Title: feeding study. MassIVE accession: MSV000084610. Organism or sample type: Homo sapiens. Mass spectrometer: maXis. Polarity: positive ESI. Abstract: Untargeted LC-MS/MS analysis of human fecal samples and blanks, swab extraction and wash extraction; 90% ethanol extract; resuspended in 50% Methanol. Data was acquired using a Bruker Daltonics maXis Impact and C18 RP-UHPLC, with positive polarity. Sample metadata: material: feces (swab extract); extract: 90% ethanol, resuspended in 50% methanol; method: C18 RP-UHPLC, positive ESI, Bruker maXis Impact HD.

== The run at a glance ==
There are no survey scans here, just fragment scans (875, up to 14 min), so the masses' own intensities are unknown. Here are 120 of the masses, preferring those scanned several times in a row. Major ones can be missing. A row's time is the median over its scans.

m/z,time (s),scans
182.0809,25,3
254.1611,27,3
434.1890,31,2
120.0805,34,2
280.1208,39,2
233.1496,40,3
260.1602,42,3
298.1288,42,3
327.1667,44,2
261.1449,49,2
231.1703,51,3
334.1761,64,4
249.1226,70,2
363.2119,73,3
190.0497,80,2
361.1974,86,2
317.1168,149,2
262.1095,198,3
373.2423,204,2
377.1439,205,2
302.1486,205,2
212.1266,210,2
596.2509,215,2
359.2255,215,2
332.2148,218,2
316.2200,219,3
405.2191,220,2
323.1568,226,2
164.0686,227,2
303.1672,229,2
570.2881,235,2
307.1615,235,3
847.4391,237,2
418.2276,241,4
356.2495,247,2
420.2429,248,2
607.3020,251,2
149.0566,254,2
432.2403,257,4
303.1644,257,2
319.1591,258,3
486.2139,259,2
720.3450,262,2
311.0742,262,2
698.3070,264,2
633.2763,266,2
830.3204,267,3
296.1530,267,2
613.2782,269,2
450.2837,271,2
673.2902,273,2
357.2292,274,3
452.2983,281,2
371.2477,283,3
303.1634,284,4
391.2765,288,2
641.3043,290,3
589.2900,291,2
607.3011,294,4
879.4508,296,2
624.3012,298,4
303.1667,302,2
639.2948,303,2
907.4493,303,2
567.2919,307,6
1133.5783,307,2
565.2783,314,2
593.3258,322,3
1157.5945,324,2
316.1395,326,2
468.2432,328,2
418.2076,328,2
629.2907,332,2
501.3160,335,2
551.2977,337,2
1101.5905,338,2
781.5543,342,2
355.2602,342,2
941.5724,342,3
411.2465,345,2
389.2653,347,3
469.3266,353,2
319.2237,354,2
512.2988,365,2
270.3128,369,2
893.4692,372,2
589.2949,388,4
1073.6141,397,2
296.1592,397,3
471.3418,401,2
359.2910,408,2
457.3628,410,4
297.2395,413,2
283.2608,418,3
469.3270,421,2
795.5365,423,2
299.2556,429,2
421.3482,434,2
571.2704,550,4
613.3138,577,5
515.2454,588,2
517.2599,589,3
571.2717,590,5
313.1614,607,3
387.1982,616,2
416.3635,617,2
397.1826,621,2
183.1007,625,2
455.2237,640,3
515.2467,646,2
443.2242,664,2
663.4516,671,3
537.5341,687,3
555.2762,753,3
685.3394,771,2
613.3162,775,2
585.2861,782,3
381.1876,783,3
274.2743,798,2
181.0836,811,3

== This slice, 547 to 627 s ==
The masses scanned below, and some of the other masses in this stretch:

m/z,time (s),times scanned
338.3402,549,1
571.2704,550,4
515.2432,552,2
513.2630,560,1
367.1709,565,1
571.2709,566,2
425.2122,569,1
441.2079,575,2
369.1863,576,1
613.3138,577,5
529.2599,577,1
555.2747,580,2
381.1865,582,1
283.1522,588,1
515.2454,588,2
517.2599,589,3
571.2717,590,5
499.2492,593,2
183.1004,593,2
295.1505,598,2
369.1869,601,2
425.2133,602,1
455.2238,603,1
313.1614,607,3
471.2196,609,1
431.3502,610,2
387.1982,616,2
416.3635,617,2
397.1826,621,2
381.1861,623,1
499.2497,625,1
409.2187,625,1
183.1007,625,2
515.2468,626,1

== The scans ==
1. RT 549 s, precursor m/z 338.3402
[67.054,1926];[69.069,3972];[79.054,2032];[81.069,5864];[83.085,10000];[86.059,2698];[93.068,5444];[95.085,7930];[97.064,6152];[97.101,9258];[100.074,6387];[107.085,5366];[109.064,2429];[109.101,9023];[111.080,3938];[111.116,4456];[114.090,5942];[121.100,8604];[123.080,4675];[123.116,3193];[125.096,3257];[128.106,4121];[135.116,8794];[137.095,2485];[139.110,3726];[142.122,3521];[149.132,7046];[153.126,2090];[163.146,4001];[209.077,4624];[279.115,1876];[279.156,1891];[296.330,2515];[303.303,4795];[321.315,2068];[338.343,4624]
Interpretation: Likely formula C22H43NO ([M+H]+, ion C22H44NO+). Estimated probability 0.94. Likely class: Fatty Acyls.
Fragment ions:
67.054: C5H7+
69.069: C5H9+
79.054: C6H7+
81.069: C6H9+
83.085: C6H11+
86.059: C4H8NO+
93.068: C7H9+
95.085: C7H11+
97.064: C6H9O+
97.101: C7H13+
100.074: C5H10NO+
107.085: C8H11+
109.064: C7H9O+
109.101: C8H13+
111.080: C7H11O+
111.116: C8H15+
114.090: C6H12NO+
121.100: C9H13+
123.116: C9H15+
125.096: C8H13O+
128.106: C7H14NO+
135.116: C10H15+
137.095: C9H13O+
139.110: C9H15O+
142.122: C8H16NO+
149.132: C11H17+
153.126: C10H17O+
163.146: C12H19+
296.330: C20H42N+ (loss of C2H2O)
303.303: C22H39+ (loss of H2O + NH3)
321.315: C22H41O+ (loss of NH3)
338.343: C22H44NO+ (precursor)

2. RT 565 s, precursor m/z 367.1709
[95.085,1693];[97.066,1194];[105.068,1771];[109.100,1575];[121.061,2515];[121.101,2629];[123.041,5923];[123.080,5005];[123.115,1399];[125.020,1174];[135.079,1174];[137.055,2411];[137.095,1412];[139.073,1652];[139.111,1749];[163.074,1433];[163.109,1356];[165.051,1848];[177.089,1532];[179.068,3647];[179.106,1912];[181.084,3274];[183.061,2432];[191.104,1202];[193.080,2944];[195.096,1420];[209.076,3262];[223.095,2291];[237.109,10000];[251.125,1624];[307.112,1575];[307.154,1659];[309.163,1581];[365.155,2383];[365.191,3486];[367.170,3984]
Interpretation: Ion formula probably C17H28NaO7+. The call may need more than this one scan. Estimated probability 0.68.
Fragment ions:
95.085: C7H11+
109.100: C8H13+
121.061: C6H10NaO+
121.101: C9H13+
125.020: C4H6NaO3+
137.055: C6H10NaO2+
137.095: C9H13O+
139.111: C9H15O+
163.074: C10H11O2+
179.106: C11H15O2+
183.061: C7H12NaO4+
195.096: C9H16NaO3+
209.076: C9H14NaO4+
307.112: C14H20NaO6+ (loss of C3H8O)
307.154: C17H23O5+
309.163: C15H26NaO5+ (loss of C2H2O2)
367.170: C17H28NaO7+ (precursor)

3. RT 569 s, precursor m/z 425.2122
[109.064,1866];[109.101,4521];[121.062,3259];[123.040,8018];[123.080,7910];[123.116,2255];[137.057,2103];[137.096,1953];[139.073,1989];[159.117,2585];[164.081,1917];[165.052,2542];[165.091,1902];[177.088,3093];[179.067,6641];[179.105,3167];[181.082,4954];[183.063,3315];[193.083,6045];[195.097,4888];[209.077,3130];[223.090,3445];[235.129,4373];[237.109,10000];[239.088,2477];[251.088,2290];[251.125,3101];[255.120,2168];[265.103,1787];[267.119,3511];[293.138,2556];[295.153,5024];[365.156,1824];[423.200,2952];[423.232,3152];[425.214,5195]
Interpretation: Likely formula C20H34O8 ([M+Na]+, ion C20H34NaO8+). Estimated probability 0.84.
Fragment ions:
109.064: C7H9O+
109.101: C8H13+
121.062: C6H10NaO+
123.040: C5H8NaO2+
123.116: C9H15+
137.057: C6H10NaO2+
137.096: C9H13O+
159.117: C12H15+
165.091: C10H13O2+
179.067: C8H12NaO3+
181.082: C8H14NaO3+
195.097: C9H16NaO3+
209.077: C9H14NaO4+
223.090: C10H16NaO4+
251.088: C11H16NaO5+
265.103: C12H18NaO5+
365.156: C17H26NaO7+ (loss of C3H8O)
425.214: C20H34NaO8+ (precursor)

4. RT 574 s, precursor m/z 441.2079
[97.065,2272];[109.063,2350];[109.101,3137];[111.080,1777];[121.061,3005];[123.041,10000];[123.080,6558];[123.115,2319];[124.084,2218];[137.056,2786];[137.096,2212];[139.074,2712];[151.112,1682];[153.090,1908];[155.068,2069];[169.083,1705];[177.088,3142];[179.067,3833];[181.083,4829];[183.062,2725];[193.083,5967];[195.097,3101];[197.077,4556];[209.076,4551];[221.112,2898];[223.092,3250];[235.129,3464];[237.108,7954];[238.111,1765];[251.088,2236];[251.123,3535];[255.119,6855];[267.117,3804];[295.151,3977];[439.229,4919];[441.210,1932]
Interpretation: Ion formula probably C20H34NaO9+. A better scan would help confirm this. Estimated probability 0.72.
Fragment ions:
97.065: C6H9O+
109.101: C8H13+
111.080: C7H11O+
121.061: C6H10NaO+
123.041: C5H8NaO2+
137.056: C6H10NaO2+
137.096: C9H13O+
151.112: C10H15O+
153.090: C9H13O2+
169.083: C7H14NaO3+
195.097: C9H16NaO3+
209.076: C9H14NaO4+
221.112: C11H18NaO3+
251.088: C11H16NaO5+
267.117: C12H20NaO5+
441.210: C20H34NaO9+ (precursor)

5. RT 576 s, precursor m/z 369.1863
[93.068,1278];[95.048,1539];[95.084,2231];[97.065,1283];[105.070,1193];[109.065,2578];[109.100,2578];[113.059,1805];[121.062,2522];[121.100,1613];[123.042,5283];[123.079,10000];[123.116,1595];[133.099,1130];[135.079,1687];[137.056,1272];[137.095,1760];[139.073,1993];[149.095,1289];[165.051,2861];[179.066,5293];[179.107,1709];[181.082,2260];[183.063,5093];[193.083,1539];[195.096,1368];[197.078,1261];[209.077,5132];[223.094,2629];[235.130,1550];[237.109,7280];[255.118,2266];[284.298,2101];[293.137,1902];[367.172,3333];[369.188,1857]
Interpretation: Ion formula probably C17H30NaO7+. A better scan would help confirm this. Estimated probability 0.65.
Fragment ions:
97.065: C6H9O+
105.070: C8H9+
109.065: C7H9O+
109.100: C8H13+
113.059: C6H9O2+
121.062: C6H10NaO+
123.116: C9H15+
137.056: C6H10NaO2+
137.095: C9H13O+
149.095: C10H13O+
165.051: C7H10NaO3+
179.066: C8H12NaO3+
179.107: C11H15O2+
181.082: C8H14NaO3+
195.096: C9H16NaO3+
209.077: C9H14NaO4+
223.094: C10H16NaO4+
237.109: C11H18NaO4+
369.188: C17H30NaO7+ (precursor)

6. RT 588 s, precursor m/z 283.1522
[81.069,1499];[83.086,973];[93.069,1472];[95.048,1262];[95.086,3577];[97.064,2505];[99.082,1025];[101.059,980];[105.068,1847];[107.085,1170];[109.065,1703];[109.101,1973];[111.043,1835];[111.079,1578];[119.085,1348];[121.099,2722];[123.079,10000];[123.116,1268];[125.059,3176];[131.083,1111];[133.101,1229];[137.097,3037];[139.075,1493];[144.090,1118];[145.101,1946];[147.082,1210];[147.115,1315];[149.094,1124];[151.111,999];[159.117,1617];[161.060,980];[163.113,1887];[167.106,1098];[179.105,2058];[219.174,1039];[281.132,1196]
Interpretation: Likely formula C15H22O5 ([M+H]+, ion C15H23O5+). Estimated probability 0.71.
Ranked candidates for C15H22O5 [M+H]+:
artemisinin, CC1CCC2C(C)C(=O)OC3OC4(C)CCC1C32OO4 0.11
CC1CCC23OOC(C)(O2)C2OC3(C1)C(C)C(=O)C2C 0.06
CC12CC3OC4CCC(=O)OC4CC3OC1CCCO2 0.03
none of these 0.80
Fragment ions:
81.069: C6H9+
83.086: C6H11+
93.069: C7H9+
95.048: C6H7O+
95.086: C7H11+
97.064: C6H9O+
101.059: C5H9O2+
105.068: C8H9+
107.085: C8H11+
109.065: C7H9O+
109.101: C8H13+
111.043: C6H7O2+
111.079: C7H11O+
119.085: C9H11+
121.099: C9H13+
123.116: C9H15+
125.059: C7H9O2+
131.083: C10H11+
133.101: C10H13+
139.075: C8H11O2+
145.101: C11H13+
147.115: C11H15+
149.094: C10H13O+
151.111: C10H15O+
159.117: C12H15+
167.106: C10H15O2+
179.105: C11H15O2+

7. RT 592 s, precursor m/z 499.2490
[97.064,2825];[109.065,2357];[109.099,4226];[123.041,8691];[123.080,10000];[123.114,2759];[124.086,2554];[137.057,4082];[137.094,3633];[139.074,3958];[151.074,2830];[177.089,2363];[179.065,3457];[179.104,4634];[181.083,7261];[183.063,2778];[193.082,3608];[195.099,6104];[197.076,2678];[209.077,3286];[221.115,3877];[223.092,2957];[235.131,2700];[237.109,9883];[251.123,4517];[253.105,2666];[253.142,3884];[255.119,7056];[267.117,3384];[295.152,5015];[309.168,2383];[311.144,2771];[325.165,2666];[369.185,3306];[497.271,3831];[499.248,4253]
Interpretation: Ion formula probably C23H40NaO10+. Estimated probability 0.56.
Fragment ions:
97.064: C6H9O+
109.065: C7H9O+
123.041: C5H8NaO2+
137.057: C6H10NaO2+
139.074: C8H11O2+
151.074: C9H11O2+
179.065: C8H12NaO3+
197.076: C8H14NaO4+
223.092: C10H16NaO4+
251.123: C12H20NaO4+
325.165: C17H25O6+
499.248: C23H40NaO10+ (precursor)

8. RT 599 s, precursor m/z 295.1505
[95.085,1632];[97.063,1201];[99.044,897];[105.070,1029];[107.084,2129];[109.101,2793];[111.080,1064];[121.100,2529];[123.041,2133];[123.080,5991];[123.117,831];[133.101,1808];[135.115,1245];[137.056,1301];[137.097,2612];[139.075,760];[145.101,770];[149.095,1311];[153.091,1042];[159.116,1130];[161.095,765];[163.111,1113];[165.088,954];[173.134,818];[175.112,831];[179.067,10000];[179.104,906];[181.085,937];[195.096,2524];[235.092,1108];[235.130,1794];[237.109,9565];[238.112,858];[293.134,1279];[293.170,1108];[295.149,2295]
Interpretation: Ion formula probably C14H24NaO5+. A better scan would help confirm this. Estimated probability 0.58.
Fragment ions:
95.085: C7H11+
99.044: C5H7O2+
105.070: C8H9+
107.084: C8H11+
109.101: C8H13+
111.080: C7H11O+
121.100: C9H13+
123.041: C5H8NaO2+
123.117: C9H15+
133.101: C10H13+
137.056: C6H10NaO2+
137.097: C9H13O+
139.075: C8H11O2+
145.101: C11H13+
149.095: C10H13O+
153.091: C9H13O2+
159.116: C12H15+
161.095: C11H13O+
163.111: C11H15O+
175.112: C12H15O+
179.067: C8H12NaO3+
181.085: C10H13O3+
195.096: C9H16NaO3+
235.092: C11H16NaO4+ (loss of C3H8O)
235.130: C12H20NaO3+ (loss of C2H4O2)
295.149: C14H24NaO5+ (precursor)

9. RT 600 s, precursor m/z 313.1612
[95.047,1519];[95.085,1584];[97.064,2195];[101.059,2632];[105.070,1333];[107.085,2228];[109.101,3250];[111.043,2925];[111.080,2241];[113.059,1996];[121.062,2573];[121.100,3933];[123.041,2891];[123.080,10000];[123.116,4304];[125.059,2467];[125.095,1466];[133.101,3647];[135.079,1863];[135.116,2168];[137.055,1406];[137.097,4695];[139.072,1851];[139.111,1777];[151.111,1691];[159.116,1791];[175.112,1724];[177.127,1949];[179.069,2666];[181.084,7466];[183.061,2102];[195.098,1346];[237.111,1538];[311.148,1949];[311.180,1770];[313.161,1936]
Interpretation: Ion formula probably C14H26NaO6+. This ion alone may not settle the call. Estimated probability 0.63.
Fragment ions:
95.085: C7H11+
97.064: C6H9O+
101.059: C5H9O2+
105.070: C8H9+
107.085: C8H11+
109.101: C8H13+
111.043: C6H7O2+
111.080: C7H11O+
113.059: C6H9O2+
121.062: C6H10NaO+
121.100: C9H13+
123.041: C5H8NaO2+
123.116: C9H15+
125.059: C7H9O2+
125.095: C8H13O+
133.101: C10H13+
135.116: C10H15+
137.055: C6H10NaO2+
139.072: C6H12NaO2+
139.111: C9H15O+
151.111: C10H15O+
159.116: C12H15+
175.112: C12H15O+
177.127: C12H17O+
179.069: C8H12NaO3+
181.084: C8H14NaO3+
183.061: C7H12NaO4+
313.161: C14H26NaO6+ (precursor)

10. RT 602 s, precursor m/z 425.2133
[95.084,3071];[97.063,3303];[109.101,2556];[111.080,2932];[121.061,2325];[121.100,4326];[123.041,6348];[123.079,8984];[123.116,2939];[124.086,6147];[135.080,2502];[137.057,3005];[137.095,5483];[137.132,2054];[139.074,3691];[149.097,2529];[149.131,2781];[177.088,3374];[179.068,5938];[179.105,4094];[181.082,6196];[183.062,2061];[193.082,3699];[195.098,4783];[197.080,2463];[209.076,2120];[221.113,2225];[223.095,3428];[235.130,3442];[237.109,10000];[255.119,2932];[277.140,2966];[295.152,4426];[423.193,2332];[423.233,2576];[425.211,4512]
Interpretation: Likely formula C20H34O8 ([M+Na]+, ion C20H34NaO8+). A better scan would help confirm this. Estimated probability 0.85.
Fragment ions:
95.084: C7H11+
109.101: C8H13+
111.080: C7H11O+
121.061: C6H10NaO+
121.100: C9H13+
123.116: C9H15+
135.080: C9H11O+
137.095: C9H13O+
137.132: C10H17+
139.074: C8H11O2+
149.097: C10H13O+
149.131: C11H17+
179.105: C11H15O2+
181.082: C8H14NaO3+
193.082: C9H14NaO3+
197.080: C10H13O4+
209.076: C9H14NaO4+
221.113: C11H18NaO3+
277.140: C14H22NaO4+
425.211: C20H34NaO8+ (precursor)

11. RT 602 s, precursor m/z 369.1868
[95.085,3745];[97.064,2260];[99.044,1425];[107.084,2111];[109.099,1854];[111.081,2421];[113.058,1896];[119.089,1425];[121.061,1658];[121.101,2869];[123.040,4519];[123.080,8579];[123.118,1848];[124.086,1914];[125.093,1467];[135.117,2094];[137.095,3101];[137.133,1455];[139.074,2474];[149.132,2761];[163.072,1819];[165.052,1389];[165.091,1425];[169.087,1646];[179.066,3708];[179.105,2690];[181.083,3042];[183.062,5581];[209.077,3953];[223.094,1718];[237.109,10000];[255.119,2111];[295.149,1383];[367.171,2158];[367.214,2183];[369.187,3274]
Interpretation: Ion formula probably C17H30NaO7+. This ion alone may not settle the call. Estimated probability 0.74.
Fragment ions:
95.085: C7H11+
97.064: C6H9O+
99.044: C5H7O2+
107.084: C8H11+
111.081: C7H11O+
121.061: C6H10NaO+
121.101: C9H13+
123.040: C5H8NaO2+
125.093: C6H14NaO+
135.117: C10H15+
137.095: C9H13O+
137.133: C10H17+
139.074: C8H11O2+
149.132: C11H17+
165.091: C10H13O2+
179.066: C8H12NaO3+
179.105: C11H15O2+
209.077: C9H14NaO4+
223.094: C10H16NaO4+
237.109: C11H18NaO4+
369.187: C17H30NaO7+ (precursor)

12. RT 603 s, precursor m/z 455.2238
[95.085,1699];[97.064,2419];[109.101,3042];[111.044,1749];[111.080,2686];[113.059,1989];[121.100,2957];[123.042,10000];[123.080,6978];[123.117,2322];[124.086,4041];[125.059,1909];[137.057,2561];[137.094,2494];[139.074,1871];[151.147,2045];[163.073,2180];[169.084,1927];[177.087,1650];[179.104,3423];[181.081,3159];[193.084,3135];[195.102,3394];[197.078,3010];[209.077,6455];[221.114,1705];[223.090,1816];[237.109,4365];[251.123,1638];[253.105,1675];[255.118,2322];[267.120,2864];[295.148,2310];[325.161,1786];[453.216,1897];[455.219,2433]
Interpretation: Likely formula C21H36O9 ([M+Na]+, ion C21H36NaO9+). A better scan would help confirm this. Estimated probability 0.76.
Fragment ions:
95.085: C7H11+
97.064: C6H9O+
109.101: C8H13+
111.044: C6H7O2+
111.080: C7H11O+
113.059: C6H9O2+
123.117: C9H15+
125.059: C7H9O2+
137.057: C6H10NaO2+
139.074: C8H11O2+
151.147: C11H19+
177.087: C9H14NaO2+
181.081: C8H14NaO3+
195.102: C11H15O3+
209.077: C9H14NaO4+
223.090: C10H16NaO4+

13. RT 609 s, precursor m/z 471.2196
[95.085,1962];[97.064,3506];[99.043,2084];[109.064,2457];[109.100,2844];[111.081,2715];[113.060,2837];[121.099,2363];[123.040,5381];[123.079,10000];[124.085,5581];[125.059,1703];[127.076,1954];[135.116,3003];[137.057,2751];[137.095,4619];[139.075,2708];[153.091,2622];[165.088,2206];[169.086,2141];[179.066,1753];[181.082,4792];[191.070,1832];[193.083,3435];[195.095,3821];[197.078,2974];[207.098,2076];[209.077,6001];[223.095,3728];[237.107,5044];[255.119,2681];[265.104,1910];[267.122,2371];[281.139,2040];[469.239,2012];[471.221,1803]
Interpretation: Ion formula probably C21H36NaO10+. A better scan would help confirm this. Estimated probability 0.68.
Fragment ions:
95.085: C7H11+
97.064: C6H9O+
99.043: C5H7O2+
109.064: C7H9O+
109.100: C8H13+
111.081: C7H11O+
113.060: C6H9O2+
123.040: C5H8NaO2+
125.059: C7H9O2+
135.116: C10H15+
137.095: C9H13O+
139.075: C8H11O2+
153.091: C9H13O2+
169.086: C9H13O3+
179.066: C8H12NaO3+
181.082: C8H14NaO3+
191.070: C11H11O3+
195.095: C9H16NaO3+
237.107: C11H18NaO4+
265.104: C12H18NaO5+
267.122: C14H19O5+
281.139: C15H21O5+
471.221: C21H36NaO10+ (precursor)

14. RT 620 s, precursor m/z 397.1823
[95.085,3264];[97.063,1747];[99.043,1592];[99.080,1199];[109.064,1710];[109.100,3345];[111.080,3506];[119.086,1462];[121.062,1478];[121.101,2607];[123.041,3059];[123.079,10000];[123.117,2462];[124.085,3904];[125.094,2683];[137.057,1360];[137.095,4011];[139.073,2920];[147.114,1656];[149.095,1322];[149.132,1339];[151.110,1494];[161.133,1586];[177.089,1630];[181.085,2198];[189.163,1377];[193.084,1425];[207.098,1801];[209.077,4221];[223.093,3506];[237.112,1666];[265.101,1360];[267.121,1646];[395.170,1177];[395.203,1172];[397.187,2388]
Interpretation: Ion formula probably C18H30NaO8+. A better scan would help confirm this. Estimated probability 0.66.
Fragment ions:
95.085: C7H11+
99.043: C5H7O2+
99.080: C6H11O+
109.064: C7H9O+
109.100: C8H13+
111.080: C7H11O+
119.086: C9H11+
121.062: C6H10NaO+
121.101: C9H13+
123.117: C9H15+
137.095: C9H13O+
149.095: C10H13O+
149.132: C11H17+
181.085: C10H13O3+
189.163: C14H21+
193.084: C11H13O3+
209.077: C9H14NaO4+
237.112: C13H17O4+
265.101: C12H18NaO5+

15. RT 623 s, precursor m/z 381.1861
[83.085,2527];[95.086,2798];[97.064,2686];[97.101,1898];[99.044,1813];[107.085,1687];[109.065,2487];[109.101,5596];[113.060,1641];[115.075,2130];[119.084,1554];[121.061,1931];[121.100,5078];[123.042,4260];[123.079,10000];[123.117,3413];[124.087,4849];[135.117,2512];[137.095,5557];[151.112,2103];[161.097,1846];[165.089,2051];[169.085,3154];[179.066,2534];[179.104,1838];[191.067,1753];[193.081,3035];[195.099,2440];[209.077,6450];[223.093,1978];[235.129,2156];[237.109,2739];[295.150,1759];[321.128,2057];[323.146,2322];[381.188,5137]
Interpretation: Likely formula C18H30O7 ([M+Na]+, ion C18H30NaO7+). A better scan would help confirm this. Estimated probability 0.81.
Fragment ions:
83.085: C6H11+
95.086: C7H11+
97.101: C7H13+
99.044: C5H7O2+
107.085: C8H11+
109.065: C7H9O+
109.101: C8H13+
113.060: C6H9O2+
115.075: C6H11O2+
121.061: C6H10NaO+
121.100: C9H13+
123.117: C9H15+
135.117: C10H15+
137.095: C9H13O+
151.112: C10H15O+
161.097: C11H13O+
165.089: C10H13O2+
169.085: C9H13O3+
179.066: C8H12NaO3+
193.081: C9H14NaO3+
235.129: C12H20NaO3+
321.128: C15H22NaO6+ (loss of C3H8O)
381.188: C18H30NaO7+ (precursor)

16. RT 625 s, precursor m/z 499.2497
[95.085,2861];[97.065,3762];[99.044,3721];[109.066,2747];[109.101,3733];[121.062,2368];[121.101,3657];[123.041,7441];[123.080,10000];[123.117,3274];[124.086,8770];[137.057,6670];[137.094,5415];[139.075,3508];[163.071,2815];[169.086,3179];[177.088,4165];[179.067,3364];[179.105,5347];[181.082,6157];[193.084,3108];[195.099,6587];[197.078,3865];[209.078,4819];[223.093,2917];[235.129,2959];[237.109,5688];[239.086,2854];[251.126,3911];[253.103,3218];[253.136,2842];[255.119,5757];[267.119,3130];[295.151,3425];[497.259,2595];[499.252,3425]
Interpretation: Ion formula probably C23H40NaO10+. Estimated probability 0.56.
Fragment ions:
95.085: C7H11+
97.065: C6H9O+
99.044: C5H7O2+
109.101: C8H13+
121.062: C6H10NaO+
121.101: C9H13+
123.041: C5H8NaO2+
123.117: C9H15+
139.075: C8H11O2+
163.071: C8H12NaO2+
169.086: C9H13O3+
179.067: C8H12NaO3+
181.082: C8H14NaO3+
253.136: C12H22NaO4+
499.252: C23H40NaO10+ (precursor)

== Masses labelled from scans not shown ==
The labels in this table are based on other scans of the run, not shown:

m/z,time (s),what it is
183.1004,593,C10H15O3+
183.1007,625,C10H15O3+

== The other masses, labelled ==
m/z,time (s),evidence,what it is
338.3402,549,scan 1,probably C22H43NO [M+H]+
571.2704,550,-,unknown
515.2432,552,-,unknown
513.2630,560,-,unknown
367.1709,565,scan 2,tentatively C17H28NaO7+
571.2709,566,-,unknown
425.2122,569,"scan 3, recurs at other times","probably C20H34O8 [M+Na]+ (perhaps background, or a peak's tail)"
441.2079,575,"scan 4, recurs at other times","tentatively C20H34NaO9+ (perhaps background, or a peak's tail)"
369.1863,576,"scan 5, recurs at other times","tentatively C17H30NaO7+ (perhaps background, or a peak's tail)"
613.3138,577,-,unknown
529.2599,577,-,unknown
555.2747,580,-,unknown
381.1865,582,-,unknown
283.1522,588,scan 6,probably C15H22O5 [M+H]+
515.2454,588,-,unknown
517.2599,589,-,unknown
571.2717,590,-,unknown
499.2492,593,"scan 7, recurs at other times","tentatively C23H40NaO10+ (perhaps background, or a peak's tail)"
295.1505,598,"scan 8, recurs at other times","tentatively C14H24NaO5+ (perhaps background, or a peak's tail)"
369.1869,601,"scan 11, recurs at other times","tentatively C17H30NaO7+ (perhaps background, or a peak's tail)"
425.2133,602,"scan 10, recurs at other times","probably C20H34O8 [M+Na]+ (perhaps background, or a peak's tail)"
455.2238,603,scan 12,probably C21H36O9 [M+Na]+
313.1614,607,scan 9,tentatively C14H26NaO6+
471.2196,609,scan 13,tentatively C21H36NaO10+
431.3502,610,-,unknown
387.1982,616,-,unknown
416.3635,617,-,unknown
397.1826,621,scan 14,tentatively C18H30NaO8+
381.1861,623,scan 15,probably C18H30O7 [M+Na]+
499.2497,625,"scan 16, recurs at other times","tentatively C23H40NaO10+ (perhaps background, or a peak's tail)"
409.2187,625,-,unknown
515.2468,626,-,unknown